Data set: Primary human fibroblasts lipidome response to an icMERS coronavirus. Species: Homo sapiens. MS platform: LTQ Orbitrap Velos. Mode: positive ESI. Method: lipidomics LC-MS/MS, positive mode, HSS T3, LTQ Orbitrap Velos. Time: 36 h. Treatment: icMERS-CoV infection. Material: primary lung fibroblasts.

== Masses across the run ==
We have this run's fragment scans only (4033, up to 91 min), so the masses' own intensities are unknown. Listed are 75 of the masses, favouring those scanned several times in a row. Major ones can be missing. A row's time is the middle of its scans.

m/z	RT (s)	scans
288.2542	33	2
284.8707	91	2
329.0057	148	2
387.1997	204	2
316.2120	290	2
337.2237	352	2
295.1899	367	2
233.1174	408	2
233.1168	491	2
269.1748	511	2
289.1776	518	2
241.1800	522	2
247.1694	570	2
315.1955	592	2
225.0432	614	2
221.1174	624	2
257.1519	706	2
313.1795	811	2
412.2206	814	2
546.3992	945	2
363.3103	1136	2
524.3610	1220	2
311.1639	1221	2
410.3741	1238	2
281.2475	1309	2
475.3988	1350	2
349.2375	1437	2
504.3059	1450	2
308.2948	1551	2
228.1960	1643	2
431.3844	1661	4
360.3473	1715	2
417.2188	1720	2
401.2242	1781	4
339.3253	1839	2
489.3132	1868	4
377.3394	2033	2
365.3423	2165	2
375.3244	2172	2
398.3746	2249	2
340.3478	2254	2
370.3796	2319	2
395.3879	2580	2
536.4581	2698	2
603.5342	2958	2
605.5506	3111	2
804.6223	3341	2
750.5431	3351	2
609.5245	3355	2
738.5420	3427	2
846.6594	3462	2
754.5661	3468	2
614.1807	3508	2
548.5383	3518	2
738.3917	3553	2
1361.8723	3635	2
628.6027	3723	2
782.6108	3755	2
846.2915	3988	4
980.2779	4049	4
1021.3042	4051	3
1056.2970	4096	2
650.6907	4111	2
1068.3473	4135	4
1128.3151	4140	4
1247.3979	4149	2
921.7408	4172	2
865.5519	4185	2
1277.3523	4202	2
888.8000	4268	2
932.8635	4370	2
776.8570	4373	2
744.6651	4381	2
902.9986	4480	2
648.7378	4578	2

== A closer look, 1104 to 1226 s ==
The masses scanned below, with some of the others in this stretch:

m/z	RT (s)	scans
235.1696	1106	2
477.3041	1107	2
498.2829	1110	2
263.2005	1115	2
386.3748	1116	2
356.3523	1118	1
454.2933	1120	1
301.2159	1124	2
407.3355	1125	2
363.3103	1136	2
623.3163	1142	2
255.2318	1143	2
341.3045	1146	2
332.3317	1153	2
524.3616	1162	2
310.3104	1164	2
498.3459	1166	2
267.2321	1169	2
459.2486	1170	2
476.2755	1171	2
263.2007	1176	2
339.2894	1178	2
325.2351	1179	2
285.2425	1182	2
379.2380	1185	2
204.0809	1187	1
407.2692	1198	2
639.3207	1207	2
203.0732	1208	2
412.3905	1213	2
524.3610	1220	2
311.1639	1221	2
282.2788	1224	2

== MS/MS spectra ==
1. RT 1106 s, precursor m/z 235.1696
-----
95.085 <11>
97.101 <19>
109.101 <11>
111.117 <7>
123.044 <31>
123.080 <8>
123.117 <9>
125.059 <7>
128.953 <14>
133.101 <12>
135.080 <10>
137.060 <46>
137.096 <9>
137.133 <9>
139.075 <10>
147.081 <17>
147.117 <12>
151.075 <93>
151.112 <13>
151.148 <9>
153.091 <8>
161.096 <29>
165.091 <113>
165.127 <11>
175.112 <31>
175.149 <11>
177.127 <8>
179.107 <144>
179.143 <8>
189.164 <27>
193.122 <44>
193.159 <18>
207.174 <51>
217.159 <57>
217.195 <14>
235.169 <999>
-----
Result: Ion C15H23O2+, likely [M+H]+ of C15H22O2; structure open.
Fragment ions:
95.085 = C7H11+
97.101 = C7H13+
109.101 = C8H13+
111.117 = C8H15+
123.044 = C7H7O2+
123.080 = C8H11O+
123.117 = C9H15+
125.059 = C7H9O2+
133.101 = C10H13+
135.080 = C9H11O+
137.060 = C8H9O2+ (C7H14 lost)
137.096 = C9H13O+ (C6H10O lost)
137.133 = C10H17+ (C5H6O2 lost)
139.075 = C8H11O2+ (C7H12 lost)
147.081 = C10H11O+ (C5H12O lost)
147.117 = C11H15+ (C4H8O2 lost)
151.075 = C9H11O2+ (C6H12 lost)
151.112 = C10H15O+ (C5H8O lost)
151.148 = C11H19+ (C4H4O2 lost)
153.091 = C9H13O2+ (C6H10 lost)
161.096 = C11H13O+ (C4H10O lost)
165.091 = C10H13O2+ (C5H10 lost)
165.127 = C11H17O+ (C4H6O lost)
175.112 = C12H15O+ (C3H8O lost)
175.149 = C13H19+ (C2H4O2 lost)
177.127 = C12H17O+ (C3H6O lost)
179.107 = C11H15O2+ (C4H8 lost)
179.143 = C12H19O+ (C3H4O lost)
189.164 = C14H21+ (CH2O2 lost)
193.122 = C12H17O2+ (C3H6 lost)
193.159 = C13H21O+ (C2H2O lost)
207.174 = C14H23O+ (CO lost)
217.159 = C15H21O+ (H2O lost)
235.169 = C15H23O2+ precursor

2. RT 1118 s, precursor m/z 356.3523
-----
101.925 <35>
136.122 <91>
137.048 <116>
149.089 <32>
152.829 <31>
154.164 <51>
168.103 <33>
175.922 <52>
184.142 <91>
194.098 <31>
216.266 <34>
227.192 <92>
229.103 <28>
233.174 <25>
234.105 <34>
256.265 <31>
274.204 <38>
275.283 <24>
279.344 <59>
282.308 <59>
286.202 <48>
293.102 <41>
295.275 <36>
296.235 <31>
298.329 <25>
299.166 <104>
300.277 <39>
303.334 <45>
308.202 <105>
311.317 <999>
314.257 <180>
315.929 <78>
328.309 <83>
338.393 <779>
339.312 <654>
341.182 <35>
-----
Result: Ion formula C22H46NO2+; adduct and structure open.

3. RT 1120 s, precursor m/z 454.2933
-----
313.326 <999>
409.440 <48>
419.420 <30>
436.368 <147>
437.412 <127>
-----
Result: Best ion formula, uncertain: C21H45NO7P+. Much of the strong signal is not assigned to this ion.

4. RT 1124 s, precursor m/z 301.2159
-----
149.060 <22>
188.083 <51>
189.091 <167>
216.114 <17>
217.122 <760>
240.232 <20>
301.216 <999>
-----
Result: Ion formula C20H29O2+; adduct and structure open.
Fragment ions:
189.091 = C12H13O2+
217.122 = C14H17O2+ (C6H12 lost)
301.216 = C20H29O2+ precursor

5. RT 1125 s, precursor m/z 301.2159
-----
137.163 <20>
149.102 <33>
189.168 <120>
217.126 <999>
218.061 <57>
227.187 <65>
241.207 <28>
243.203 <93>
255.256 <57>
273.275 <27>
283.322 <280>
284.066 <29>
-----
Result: Ion formula C20H29O2+; adduct and structure open. A better scan would help confirm this. Much of the strong signal is not assigned to this ion.

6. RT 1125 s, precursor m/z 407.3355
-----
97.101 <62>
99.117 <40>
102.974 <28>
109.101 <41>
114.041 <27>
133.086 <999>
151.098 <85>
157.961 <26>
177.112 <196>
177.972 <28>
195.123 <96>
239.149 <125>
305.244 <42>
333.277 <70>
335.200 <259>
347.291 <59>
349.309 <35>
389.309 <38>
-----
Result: Ion C22H47O6+, likely [M+H]+ of C22H46O6; structure open.
Fragment ions:
97.101 = C7H13+
99.117 = C7H15+
109.101 = C8H13+
195.123 = C8H19O5+
239.149 = C10H23O6+
Chance of each structure for C22H46O6 [M+H]+:
Laureth-5, CCCCCCCCCCCCOCCOCCOCCOCCOCCO 0.25
other 0.75

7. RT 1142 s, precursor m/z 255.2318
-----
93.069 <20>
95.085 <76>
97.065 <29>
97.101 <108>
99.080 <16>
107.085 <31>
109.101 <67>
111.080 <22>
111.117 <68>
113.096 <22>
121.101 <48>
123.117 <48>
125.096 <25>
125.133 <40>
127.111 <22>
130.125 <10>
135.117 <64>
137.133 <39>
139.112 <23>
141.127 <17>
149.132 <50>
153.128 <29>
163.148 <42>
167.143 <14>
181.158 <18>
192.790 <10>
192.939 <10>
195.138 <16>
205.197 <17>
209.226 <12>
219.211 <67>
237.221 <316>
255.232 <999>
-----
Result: Ion formula C16H31O2+; adduct and structure open.
Fragment ions:
93.069 = C7H9+
95.085 = C7H11+
97.065 = C6H9O+
97.101 = C7H13+
99.080 = C6H11O+
107.085 = C8H11+
109.101 = C8H13+
111.080 = C7H11O+
111.117 = C8H15+
113.096 = C7H13O+
121.101 = C9H13+
123.117 = C9H15+
125.096 = C8H13O+
125.133 = C9H17+
127.111 = C8H15O+
135.117 = C10H15+
137.133 = C10H17+
139.112 = C9H15O+
141.127 = C9H17O+
153.128 = C10H17O+
167.143 = C11H19O+ (C5H12O lost)
181.158 = C12H21O+ (C4H10O lost)
219.211 = C16H27+ (2 H2O lost)
237.221 = C16H29O+ (H2O lost)
255.232 = C16H31O2+ precursor

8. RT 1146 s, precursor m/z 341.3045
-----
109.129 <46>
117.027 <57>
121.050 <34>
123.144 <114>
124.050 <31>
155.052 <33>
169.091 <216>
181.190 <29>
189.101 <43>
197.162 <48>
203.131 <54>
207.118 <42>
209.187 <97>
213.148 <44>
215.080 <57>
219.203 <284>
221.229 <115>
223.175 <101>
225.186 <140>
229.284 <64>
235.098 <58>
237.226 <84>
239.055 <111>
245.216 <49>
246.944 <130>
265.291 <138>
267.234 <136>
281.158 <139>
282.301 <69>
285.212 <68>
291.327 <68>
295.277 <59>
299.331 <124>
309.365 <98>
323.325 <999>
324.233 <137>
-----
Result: Best ion formula, uncertain: C21H41O3+. A better scan would help confirm this. Much of the strong signal is not assigned to this ion.

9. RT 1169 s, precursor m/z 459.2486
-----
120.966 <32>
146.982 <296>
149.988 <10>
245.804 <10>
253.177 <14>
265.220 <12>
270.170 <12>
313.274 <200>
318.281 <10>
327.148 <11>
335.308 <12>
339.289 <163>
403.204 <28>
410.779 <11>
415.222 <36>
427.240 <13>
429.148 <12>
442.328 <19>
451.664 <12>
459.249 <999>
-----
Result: Ion formula C21H41NaO7P+; adduct and structure open. This ion alone may not settle the call.
Fragment ions:
146.982 = C2H5NaO4P+
253.177 = C13H26NaO3+
313.274 = C19H37O3+
415.222 = C19H37NaO6P+ (C2H4O lost)
459.249 = C21H41NaO7P+ precursor

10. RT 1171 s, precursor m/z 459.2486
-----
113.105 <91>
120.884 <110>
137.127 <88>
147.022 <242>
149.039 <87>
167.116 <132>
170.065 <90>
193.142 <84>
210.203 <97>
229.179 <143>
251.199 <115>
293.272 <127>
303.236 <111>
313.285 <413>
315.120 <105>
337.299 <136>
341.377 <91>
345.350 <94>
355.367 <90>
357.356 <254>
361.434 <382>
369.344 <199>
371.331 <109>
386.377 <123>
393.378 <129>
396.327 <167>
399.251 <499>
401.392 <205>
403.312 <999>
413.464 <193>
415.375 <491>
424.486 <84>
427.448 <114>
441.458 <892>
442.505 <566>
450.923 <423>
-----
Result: Best ion formula, uncertain: C21H41NaO7P+. A better scan would help confirm this. Much of the strong signal is not assigned to this ion.

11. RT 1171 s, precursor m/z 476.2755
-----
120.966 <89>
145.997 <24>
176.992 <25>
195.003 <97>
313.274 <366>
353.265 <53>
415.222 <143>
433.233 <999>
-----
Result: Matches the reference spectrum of LPE 16:0: C21H44NO7P, ion [M+Na]+.
Fragment ions:
145.997 = C2H6NNaO3P+
176.992 = C3H7NaO5P+
195.003 = C3H9NaO6P+
313.274 = C19H37O3+
353.265 = C19H38NaO4+
415.222 = C19H37NaO6P+ (C2H7NO lost)
433.233 = C19H39NaO7P+ (C2H5N lost)

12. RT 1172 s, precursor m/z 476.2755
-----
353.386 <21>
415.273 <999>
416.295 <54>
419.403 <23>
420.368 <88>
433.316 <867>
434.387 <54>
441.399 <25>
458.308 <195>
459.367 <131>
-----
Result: Ion formula C21H44NNaO7P+; adduct and structure open. A better scan would help confirm this. Much of the strong signal is not assigned to this ion.

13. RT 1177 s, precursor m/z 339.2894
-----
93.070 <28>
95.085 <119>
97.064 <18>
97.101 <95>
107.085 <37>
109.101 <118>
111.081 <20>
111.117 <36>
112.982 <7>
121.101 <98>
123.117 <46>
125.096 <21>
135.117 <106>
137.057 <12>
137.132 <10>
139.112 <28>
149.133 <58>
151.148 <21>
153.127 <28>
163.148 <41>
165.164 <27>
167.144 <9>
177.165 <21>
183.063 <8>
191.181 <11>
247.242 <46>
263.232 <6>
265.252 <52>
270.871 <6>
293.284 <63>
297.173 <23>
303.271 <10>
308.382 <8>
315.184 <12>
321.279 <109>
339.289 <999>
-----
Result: Ion formula C21H39O3+; adduct and structure open.
Fragment ions:
93.070 = C7H9+
95.085 = C7H11+
97.064 = C6H9O+
97.101 = C7H13+
107.085 = C8H11+
109.101 = C8H13+
111.081 = C7H11O+
111.117 = C8H15+
121.101 = C9H13+
123.117 = C9H15+
125.096 = C8H13O+
135.117 = C10H15+
137.132 = C10H17+
139.112 = C9H15O+
149.133 = C11H17+
151.148 = C11H19+
153.127 = C10H17O+
163.148 = C12H19+
165.164 = C12H21+
247.242 = C18H31+ (C3H8O3 lost)
265.252 = C18H33O+ (C3H6O2 lost)
293.284 = C20H37O+ (CH2O2 lost)
321.279 = C21H37O2+ (H2O lost)
339.289 = C21H39O3+ precursor

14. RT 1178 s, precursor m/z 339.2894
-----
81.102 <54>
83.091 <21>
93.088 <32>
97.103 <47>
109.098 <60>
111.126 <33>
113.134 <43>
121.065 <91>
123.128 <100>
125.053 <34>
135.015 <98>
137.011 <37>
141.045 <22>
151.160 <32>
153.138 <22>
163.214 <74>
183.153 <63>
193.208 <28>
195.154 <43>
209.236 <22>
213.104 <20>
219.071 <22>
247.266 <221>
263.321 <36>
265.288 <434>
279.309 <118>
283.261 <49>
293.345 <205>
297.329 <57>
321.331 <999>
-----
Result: Best ion formula, uncertain: C21H39O3+. Much of the strong signal is not assigned to this ion.

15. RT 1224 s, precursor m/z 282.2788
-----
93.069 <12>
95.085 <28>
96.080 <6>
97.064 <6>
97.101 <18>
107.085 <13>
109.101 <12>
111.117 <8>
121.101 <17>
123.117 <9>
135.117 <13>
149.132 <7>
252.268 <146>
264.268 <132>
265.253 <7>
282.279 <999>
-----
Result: [M+H-H2O]+ of SPB 18:1;O2, C18H37NO2; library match, given at the level the spectrum supports.
Fragment ions:
93.069 = C7H9+
95.085 = C7H11+
97.101 = C7H13+
107.085 = C8H11+
109.101 = C8H13+
121.101 = C9H13+
135.117 = C10H15+
252.268 = C17H34N+ (CH2O lost)
264.268 = C18H34N+ (H2O lost)
265.253 = C18H33O+ (NH3 lost)
282.279 = C18H36NO+ precursor

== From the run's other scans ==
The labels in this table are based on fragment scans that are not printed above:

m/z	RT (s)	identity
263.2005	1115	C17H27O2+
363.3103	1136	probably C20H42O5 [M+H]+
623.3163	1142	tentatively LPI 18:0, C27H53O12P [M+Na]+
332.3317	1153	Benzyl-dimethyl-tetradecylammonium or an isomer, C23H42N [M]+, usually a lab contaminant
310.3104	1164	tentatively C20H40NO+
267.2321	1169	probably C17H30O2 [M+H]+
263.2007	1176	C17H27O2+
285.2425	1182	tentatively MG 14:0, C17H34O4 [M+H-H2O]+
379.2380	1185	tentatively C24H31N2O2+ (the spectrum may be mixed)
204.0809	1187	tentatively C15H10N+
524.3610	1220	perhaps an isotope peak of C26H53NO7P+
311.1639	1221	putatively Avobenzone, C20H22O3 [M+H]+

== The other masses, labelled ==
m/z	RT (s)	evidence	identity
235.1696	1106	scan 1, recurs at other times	probably C15H22O2 [M+H]+ (perhaps background, or a peak's tail)
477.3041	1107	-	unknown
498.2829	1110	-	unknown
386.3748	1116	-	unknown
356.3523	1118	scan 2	probably C22H46NO2+
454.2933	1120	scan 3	tentatively C21H45NO7P+ (the spectrum may be mixed)
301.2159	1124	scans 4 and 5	C20H29O2+
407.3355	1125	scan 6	probably C22H46O6 [M+H]+
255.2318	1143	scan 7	C16H31O2+
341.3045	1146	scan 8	tentatively C21H41O3+ (the spectrum may be mixed)
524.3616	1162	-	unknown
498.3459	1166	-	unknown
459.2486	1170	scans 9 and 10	probably C21H41NaO7P+
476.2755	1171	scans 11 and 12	putatively LPE 16:0, C21H44NO7P [M+Na]+
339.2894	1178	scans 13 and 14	C21H39O3+
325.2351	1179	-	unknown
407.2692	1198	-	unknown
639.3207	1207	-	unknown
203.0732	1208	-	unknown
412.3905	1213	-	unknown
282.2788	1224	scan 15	putatively SPB 18:1;O2, C18H37NO2 [M+H-H2O]+